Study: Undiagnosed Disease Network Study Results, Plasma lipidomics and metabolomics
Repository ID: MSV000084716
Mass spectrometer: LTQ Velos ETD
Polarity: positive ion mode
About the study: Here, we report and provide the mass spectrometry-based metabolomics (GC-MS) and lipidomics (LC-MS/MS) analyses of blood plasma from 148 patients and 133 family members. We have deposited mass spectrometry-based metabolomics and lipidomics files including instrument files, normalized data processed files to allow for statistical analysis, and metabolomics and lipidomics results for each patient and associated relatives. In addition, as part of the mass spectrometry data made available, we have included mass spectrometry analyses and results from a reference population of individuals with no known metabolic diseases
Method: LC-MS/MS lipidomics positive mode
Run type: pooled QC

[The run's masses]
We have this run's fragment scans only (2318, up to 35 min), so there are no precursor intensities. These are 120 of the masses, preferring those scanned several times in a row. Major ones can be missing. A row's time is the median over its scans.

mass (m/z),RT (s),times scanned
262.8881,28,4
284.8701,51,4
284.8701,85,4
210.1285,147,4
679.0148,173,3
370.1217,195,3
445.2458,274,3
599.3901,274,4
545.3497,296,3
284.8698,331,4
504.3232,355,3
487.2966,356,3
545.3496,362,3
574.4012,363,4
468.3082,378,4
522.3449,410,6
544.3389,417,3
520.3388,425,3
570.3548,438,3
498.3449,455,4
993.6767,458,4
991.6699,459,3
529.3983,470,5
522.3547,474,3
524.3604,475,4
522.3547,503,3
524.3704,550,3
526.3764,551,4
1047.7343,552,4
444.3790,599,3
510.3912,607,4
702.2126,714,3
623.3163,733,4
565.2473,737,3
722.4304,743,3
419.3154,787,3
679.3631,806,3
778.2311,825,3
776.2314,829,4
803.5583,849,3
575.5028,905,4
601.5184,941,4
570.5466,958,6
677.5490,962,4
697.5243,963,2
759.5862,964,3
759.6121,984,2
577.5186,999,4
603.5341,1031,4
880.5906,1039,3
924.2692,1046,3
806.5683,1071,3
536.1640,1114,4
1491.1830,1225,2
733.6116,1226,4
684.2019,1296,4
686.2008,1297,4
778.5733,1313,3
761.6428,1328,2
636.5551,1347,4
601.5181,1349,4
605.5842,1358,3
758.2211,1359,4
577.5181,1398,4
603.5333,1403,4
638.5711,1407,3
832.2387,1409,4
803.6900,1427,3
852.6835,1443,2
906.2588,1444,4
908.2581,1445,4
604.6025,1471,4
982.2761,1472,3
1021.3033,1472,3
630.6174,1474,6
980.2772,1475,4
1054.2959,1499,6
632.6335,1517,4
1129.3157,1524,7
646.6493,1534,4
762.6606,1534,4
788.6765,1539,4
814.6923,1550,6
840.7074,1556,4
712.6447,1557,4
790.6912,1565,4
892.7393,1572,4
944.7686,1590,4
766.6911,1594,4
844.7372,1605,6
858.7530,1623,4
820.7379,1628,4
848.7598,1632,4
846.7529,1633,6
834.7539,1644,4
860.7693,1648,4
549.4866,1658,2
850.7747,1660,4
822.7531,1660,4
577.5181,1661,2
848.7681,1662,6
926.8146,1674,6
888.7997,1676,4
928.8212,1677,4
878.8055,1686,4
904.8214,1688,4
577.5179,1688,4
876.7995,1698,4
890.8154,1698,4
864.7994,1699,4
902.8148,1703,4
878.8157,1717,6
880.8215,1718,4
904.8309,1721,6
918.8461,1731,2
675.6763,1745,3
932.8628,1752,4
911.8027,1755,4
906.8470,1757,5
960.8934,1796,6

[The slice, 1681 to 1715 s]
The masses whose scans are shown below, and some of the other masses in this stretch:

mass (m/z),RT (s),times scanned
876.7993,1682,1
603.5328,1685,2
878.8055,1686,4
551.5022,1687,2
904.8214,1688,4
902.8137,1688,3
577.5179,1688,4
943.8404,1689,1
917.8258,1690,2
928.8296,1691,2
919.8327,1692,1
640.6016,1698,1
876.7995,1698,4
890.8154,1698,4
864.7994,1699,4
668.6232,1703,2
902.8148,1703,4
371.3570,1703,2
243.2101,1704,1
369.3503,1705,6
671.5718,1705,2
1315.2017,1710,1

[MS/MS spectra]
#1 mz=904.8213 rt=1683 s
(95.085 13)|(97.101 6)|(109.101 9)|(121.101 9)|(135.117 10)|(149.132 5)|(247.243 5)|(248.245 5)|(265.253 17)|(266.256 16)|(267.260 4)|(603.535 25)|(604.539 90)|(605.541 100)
Composition C57H108NO6+; not identified further. The selected precursor is its M+2 isotope peak.

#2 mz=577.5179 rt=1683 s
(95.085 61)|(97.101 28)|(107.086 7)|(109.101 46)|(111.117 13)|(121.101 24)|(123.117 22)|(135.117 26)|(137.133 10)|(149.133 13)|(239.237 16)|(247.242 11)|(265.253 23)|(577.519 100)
Composition C37H69O4+; not identified further.
Peak assignments: 95.085 C7H11+; 97.101 C7H13+; 107.086 C8H11+; 109.101 C8H13+; 111.117 C8H15+; 121.101 C9H13+; 123.117 C9H15+; 135.117 C10H15+; 137.133 C10H17+; 149.133 C11H17+; 239.237 C16H31O+; 247.242 C18H31+; 265.253 C18H33O+; 577.519 precursor

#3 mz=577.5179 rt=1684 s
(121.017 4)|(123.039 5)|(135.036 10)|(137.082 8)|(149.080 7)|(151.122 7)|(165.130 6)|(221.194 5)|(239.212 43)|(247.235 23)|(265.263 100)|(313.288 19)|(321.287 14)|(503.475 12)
Composition C37H69O4+; not identified further. A better scan would help confirm this. Much of the strong signal is not assigned to this ion.

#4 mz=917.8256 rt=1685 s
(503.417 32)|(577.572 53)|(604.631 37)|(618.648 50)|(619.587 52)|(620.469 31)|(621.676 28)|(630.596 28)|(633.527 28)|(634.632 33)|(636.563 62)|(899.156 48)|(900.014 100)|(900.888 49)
Ion formula probably C57H109N2O6+. Another ion of the same compound would help confirm this.

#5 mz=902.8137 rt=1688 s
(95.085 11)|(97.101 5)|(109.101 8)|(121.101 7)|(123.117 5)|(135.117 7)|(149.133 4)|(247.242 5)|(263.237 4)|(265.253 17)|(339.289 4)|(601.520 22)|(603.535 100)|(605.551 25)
triacylglycerol; TG 54:3; C57H104O6; [M+NH4]+.
Peak assignments: 95.085 C7H11+; 97.101 C7H13+; 109.101 C8H13+; 121.101 C9H13+; 123.117 C9H15+; 135.117 C10H15+; 149.133 C11H17+; 247.242 C18H31+; 265.253 C18H33O+; 339.289 C21H39O3+; 601.520 C39H69O4+; 603.535 C39H71O4+; 605.551 C39H73O4+

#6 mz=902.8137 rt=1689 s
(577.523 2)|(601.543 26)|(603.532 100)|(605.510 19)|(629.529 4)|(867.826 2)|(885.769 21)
Ion formula probably C57H108NO6+. A better scan would help confirm this.

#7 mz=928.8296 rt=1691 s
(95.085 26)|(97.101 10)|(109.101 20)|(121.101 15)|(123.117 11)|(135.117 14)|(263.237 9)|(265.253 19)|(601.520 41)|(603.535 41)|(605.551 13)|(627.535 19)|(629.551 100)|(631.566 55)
Level 3: TG 56:4 | C59H106O6 | [M+NH4]+.
Peak assignments: 95.085 C7H11+; 97.101 C7H13+; 109.101 C8H13+; 121.101 C9H13+; 123.117 C9H15+; 135.117 C10H15+; 263.237 C18H31O+; 265.253 C18H33O+; 601.520 C39H69O4+; 603.535 C39H71O4+; 605.551 C39H73O4+; 627.535 C41H71O4+; 629.551 C41H73O4+; 631.566 C41H75O4+

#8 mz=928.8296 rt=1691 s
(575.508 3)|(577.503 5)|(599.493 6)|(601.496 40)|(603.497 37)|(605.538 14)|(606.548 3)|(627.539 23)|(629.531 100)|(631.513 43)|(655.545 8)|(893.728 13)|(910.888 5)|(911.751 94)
Lipid: TG 56:4 (C59H106O6, [M+NH4]+).
Peak assignments: 603.497 C38H67O5+; 605.538 C38H71NO4+•

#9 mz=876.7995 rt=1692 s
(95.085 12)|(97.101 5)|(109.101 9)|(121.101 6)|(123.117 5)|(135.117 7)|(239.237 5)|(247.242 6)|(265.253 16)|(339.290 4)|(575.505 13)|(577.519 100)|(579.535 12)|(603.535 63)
[M+NH4]+ of TG 52:2, C55H102O6 (rule-based lipid annotation). Sum composition; the individual chains are not resolved.
Peak assignments: 95.085 C7H11+; 97.101 C7H13+; 109.101 C8H13+; 121.101 C9H13+; 123.117 C9H15+; 135.117 C10H15+; 239.237 C16H31O+; 247.242 C18H31+; 265.253 C18H33O+; 575.505 C37H67O4+; 577.519 C37H69O4+; 579.535 C37H71O4+; 603.535 C39H71O4+

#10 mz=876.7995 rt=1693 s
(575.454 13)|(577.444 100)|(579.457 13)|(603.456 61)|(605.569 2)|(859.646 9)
Composition C55H106NO6+; not identified further. A better scan would help confirm this. Much of the strong signal is not assigned to this ion.

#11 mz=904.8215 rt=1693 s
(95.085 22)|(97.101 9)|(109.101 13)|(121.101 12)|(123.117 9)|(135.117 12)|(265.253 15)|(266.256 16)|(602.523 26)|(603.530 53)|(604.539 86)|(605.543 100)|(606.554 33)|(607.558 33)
Composition C57H108NO6+; not identified further. The selected precursor is its M+2 isotope peak.

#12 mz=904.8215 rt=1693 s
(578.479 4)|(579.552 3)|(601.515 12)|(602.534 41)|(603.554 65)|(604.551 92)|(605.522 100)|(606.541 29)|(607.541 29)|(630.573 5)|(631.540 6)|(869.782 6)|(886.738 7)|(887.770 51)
Ion formula probably C57H108NO6+. The selected precursor is its M+2 isotope peak.

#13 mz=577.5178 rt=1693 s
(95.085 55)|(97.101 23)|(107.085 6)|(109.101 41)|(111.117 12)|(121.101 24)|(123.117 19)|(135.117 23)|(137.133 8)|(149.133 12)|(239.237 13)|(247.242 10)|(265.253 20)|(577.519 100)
Composition C37H69O4+; not identified further.
Peak assignments: 95.085 C7H11+; 97.101 C7H13+; 107.085 C8H11+; 109.101 C8H13+; 111.117 C8H15+; 121.101 C9H13+; 123.117 C9H15+; 135.117 C10H15+; 137.133 C10H17+; 149.133 C11H17+; 239.237 C16H31O+; 247.242 C18H31+; 265.253 C18H33O+; 577.519 precursor

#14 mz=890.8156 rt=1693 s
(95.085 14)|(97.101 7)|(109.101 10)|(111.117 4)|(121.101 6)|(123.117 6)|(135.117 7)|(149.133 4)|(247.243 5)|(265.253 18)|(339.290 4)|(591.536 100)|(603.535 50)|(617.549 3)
[M+NH4]+ of TG 53:2, C56H104O6 (rule-based lipid annotation). Sum composition; the individual chains are not resolved.
Peak assignments: 95.085 C7H11+; 97.101 C7H13+; 109.101 C8H13+; 121.101 C9H13+; 123.117 C9H15+; 135.117 C10H15+; 247.243 C18H31+; 265.253 C18H33O+; 591.536 C38H71O4+; 603.535 C39H71O4+

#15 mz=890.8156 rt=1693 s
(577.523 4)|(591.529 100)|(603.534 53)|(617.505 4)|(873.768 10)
Composition C56H108NO6+; not identified further. A better scan would help confirm this. Much of the strong signal is not assigned to this ion.

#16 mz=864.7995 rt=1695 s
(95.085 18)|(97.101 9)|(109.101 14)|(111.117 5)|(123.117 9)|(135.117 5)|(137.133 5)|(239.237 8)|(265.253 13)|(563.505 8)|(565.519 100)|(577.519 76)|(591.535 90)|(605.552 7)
Lipid: TG 51:1 (C54H102O6, [M+NH4]+).
Peak assignments: 95.085 C7H11+; 97.101 C7H13+; 109.101 C8H13+; 111.117 C8H15+; 123.117 C9H15+; 135.117 C10H15+; 137.133 C10H17+; 239.237 C16H31O+; 265.253 C18H33O+; 563.505 C36H67O4+; 565.519 C36H69O4+; 577.519 C37H69O4+; 591.535 C38H71O4+; 605.552 C39H73O4+

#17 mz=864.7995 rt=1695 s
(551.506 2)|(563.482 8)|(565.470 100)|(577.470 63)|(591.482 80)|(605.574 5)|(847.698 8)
Composition C54H106NO6+; not identified further. A better scan would help confirm this. Much of the strong signal is not assigned to this ion.

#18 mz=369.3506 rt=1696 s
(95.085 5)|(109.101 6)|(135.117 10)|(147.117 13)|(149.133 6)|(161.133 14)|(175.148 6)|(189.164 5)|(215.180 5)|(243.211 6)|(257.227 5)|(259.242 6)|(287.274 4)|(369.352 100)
Composition C27H45+; not identified further.
Peak assignments: 95.085 C7H11+; 109.101 C8H13+; 135.117 C10H15+; 147.117 C11H15+; 149.133 C11H17+; 161.133 C12H17+; 175.148 C13H19+ (C14H26 lost); 189.164 C14H21+ (C13H24 lost); 215.180 C16H23+ (C11H22 lost); 243.211 C18H27+ (C9H18 lost); 257.227 C19H29+ (C8H16 lost); 259.242 C19H31+ (C8H14 lost); 287.274 C21H35+ (C6H10 lost); 369.352 precursor

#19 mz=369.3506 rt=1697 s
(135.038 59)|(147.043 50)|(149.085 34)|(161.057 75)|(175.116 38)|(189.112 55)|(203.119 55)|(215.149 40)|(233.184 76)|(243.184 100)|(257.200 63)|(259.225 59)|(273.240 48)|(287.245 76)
Ion formula probably C27H45+. A better scan would help confirm this. Much of the strong signal is not assigned to this ion.

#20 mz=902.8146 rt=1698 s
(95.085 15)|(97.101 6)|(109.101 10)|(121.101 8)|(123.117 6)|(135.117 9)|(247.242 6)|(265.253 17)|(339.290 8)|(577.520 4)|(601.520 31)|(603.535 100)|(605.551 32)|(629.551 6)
[M+NH4]+ of TG 54:3, C57H104O6 (rule-based lipid annotation).
Peak assignments: 95.085 C7H11+; 97.101 C7H13+; 109.101 C8H13+; 121.101 C9H13+; 123.117 C9H15+; 135.117 C10H15+; 247.242 C18H31+; 265.253 C18H33O+; 339.290 C21H39O3+; 577.520 C37H69O4+; 601.520 C39H69O4+; 603.535 C39H71O4+; 605.551 C39H73O4+; 629.551 C41H73O4+

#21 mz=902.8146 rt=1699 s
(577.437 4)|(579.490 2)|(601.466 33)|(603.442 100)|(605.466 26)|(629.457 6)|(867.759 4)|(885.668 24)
Composition C57H108NO6+; not identified further. A better scan would help confirm this. Much of the strong signal is not assigned to this ion.

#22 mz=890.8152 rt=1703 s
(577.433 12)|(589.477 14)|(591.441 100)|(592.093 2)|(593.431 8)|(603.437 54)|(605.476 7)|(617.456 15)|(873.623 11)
Ion formula probably C56H108NO6+. Much of the strong signal is not assigned to this ion.

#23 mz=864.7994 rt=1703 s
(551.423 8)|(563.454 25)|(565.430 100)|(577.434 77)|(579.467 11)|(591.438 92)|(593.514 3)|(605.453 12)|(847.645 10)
Composition C54H106NO6+; not identified further. A better scan would help confirm this. Much of the strong signal is not assigned to this ion.

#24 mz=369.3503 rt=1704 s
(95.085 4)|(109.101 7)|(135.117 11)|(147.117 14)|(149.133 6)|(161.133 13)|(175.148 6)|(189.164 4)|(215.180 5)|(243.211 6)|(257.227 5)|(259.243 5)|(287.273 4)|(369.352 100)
Composition C27H45+; not identified further.
Peak assignments: 95.085 C7H11+; 109.101 C8H13+; 135.117 C10H15+; 147.117 C11H15+; 149.133 C11H17+; 161.133 C12H17+; 175.148 C13H19+ (C14H26 lost); 189.164 C14H21+ (C13H24 lost); 215.180 C16H23+ (C11H22 lost); 243.211 C18H27+ (C9H18 lost); 257.227 C19H29+ (C8H16 lost); 259.243 C19H31+ (C8H14 lost); 287.273 C21H35+ (C6H10 lost); 369.352 precursor

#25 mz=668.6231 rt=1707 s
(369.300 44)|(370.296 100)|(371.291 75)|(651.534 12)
Ion formula probably C45H80NO2+. The selected precursor is its M+2 isotope peak.

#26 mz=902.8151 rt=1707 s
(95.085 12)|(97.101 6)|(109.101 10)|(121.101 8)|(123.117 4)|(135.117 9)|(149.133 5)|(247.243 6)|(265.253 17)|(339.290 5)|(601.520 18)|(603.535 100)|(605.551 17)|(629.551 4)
Lipid: TG 54:3 (C57H104O6, [M+NH4]+).
Peak assignments: 95.085 C7H11+; 97.101 C7H13+; 109.101 C8H13+; 121.101 C9H13+; 123.117 C9H15+; 135.117 C10H15+; 149.133 C11H17+; 247.243 C18H31+; 265.253 C18H33O+; 339.290 C21H39O3+; 601.520 C39H69O4+; 603.535 C39H71O4+; 605.551 C39H73O4+; 629.551 C41H73O4+

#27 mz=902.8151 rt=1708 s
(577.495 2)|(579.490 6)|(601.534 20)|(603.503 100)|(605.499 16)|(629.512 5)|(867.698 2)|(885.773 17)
Composition C57H108NO6+; not identified further. A better scan would help confirm this.

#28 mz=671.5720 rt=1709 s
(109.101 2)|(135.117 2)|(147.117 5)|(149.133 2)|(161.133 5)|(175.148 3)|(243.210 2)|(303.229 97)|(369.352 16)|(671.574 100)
[M+Na]+ of C45H76O2. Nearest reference: CE 18:2; the fit is partial.
Peak assignments: 161.133 C12H17+; 303.229 C18H32NaO2+; 369.352 C27H45+; 671.574 precursor

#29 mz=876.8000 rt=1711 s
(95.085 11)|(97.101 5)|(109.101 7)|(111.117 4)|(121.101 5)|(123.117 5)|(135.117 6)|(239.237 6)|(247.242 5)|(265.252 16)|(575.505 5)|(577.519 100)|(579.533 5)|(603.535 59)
Lipid: TG 52:2 (C55H102O6, [M+NH4]+).
Peak assignments: 95.085 C7H11+; 97.101 C7H13+; 109.101 C8H13+; 121.101 C9H13+; 123.117 C9H15+; 135.117 C10H15+; 239.237 C16H31O+; 247.242 C18H31+; 265.252 C18H33O+; 575.505 C37H67O4+; 577.519 C37H69O4+; 579.533 C37H71O4+; 603.535 C39H71O4+

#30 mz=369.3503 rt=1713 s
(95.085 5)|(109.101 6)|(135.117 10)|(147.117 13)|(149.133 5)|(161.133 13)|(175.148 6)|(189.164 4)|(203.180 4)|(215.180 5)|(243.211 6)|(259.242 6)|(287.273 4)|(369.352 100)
Composition C27H45+; not identified further.
Peak assignments: 95.085 C7H11+; 109.101 C8H13+; 135.117 C10H15+; 147.117 C11H15+; 149.133 C11H17+; 161.133 C12H17+; 175.148 C13H19+ (C14H26 lost); 189.164 C14H21+ (C13H24 lost); 203.180 C15H23+ (C12H22 lost); 215.180 C16H23+ (C11H22 lost); 243.211 C18H27+ (C9H18 lost); 259.242 C19H31+ (C8H14 lost); 287.273 C21H35+ (C6H10 lost); 369.352 precursor

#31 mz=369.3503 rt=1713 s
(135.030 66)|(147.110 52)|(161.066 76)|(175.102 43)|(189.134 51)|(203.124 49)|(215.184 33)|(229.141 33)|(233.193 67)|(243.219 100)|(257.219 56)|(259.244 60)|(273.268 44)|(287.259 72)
Composition C27H45+; not identified further. A better scan would help confirm this. Much of the strong signal is not assigned to this ion.

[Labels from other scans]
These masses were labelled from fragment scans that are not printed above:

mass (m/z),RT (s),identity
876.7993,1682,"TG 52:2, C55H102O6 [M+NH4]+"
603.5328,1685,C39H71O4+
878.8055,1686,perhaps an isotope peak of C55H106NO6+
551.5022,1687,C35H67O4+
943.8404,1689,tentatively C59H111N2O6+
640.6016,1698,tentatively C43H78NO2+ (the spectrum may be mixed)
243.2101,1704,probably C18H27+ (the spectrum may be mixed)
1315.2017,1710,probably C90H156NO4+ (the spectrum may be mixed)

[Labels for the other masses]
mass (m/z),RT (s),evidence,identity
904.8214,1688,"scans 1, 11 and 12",perhaps an isotope peak of C57H108NO6+
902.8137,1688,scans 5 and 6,"TG 54:3, C57H104O6 [M+NH4]+"
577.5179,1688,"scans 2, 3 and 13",C37H69O4+
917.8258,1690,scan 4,tentatively C57H109N2O6+
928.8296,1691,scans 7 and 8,"TG 56:4, C59H106O6 [M+NH4]+"
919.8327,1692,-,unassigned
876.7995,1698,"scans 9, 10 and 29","TG 52:2, C55H102O6 [M+NH4]+"
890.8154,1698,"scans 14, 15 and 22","TG 53:2, C56H104O6 [M+NH4]+"
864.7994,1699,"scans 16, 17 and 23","TG 51:1, C54H102O6 [M+NH4]+"
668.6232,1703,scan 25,perhaps an isotope peak of C45H80NO2+
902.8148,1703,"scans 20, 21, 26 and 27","TG 54:3, C57H104O6 [M+NH4]+"
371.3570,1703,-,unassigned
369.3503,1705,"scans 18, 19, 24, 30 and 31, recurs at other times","C27H45+ (perhaps background, or a peak's tail)"
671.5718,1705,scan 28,"tentatively CE 18:2 or an isomer, C45H76O2 [M+Na]+"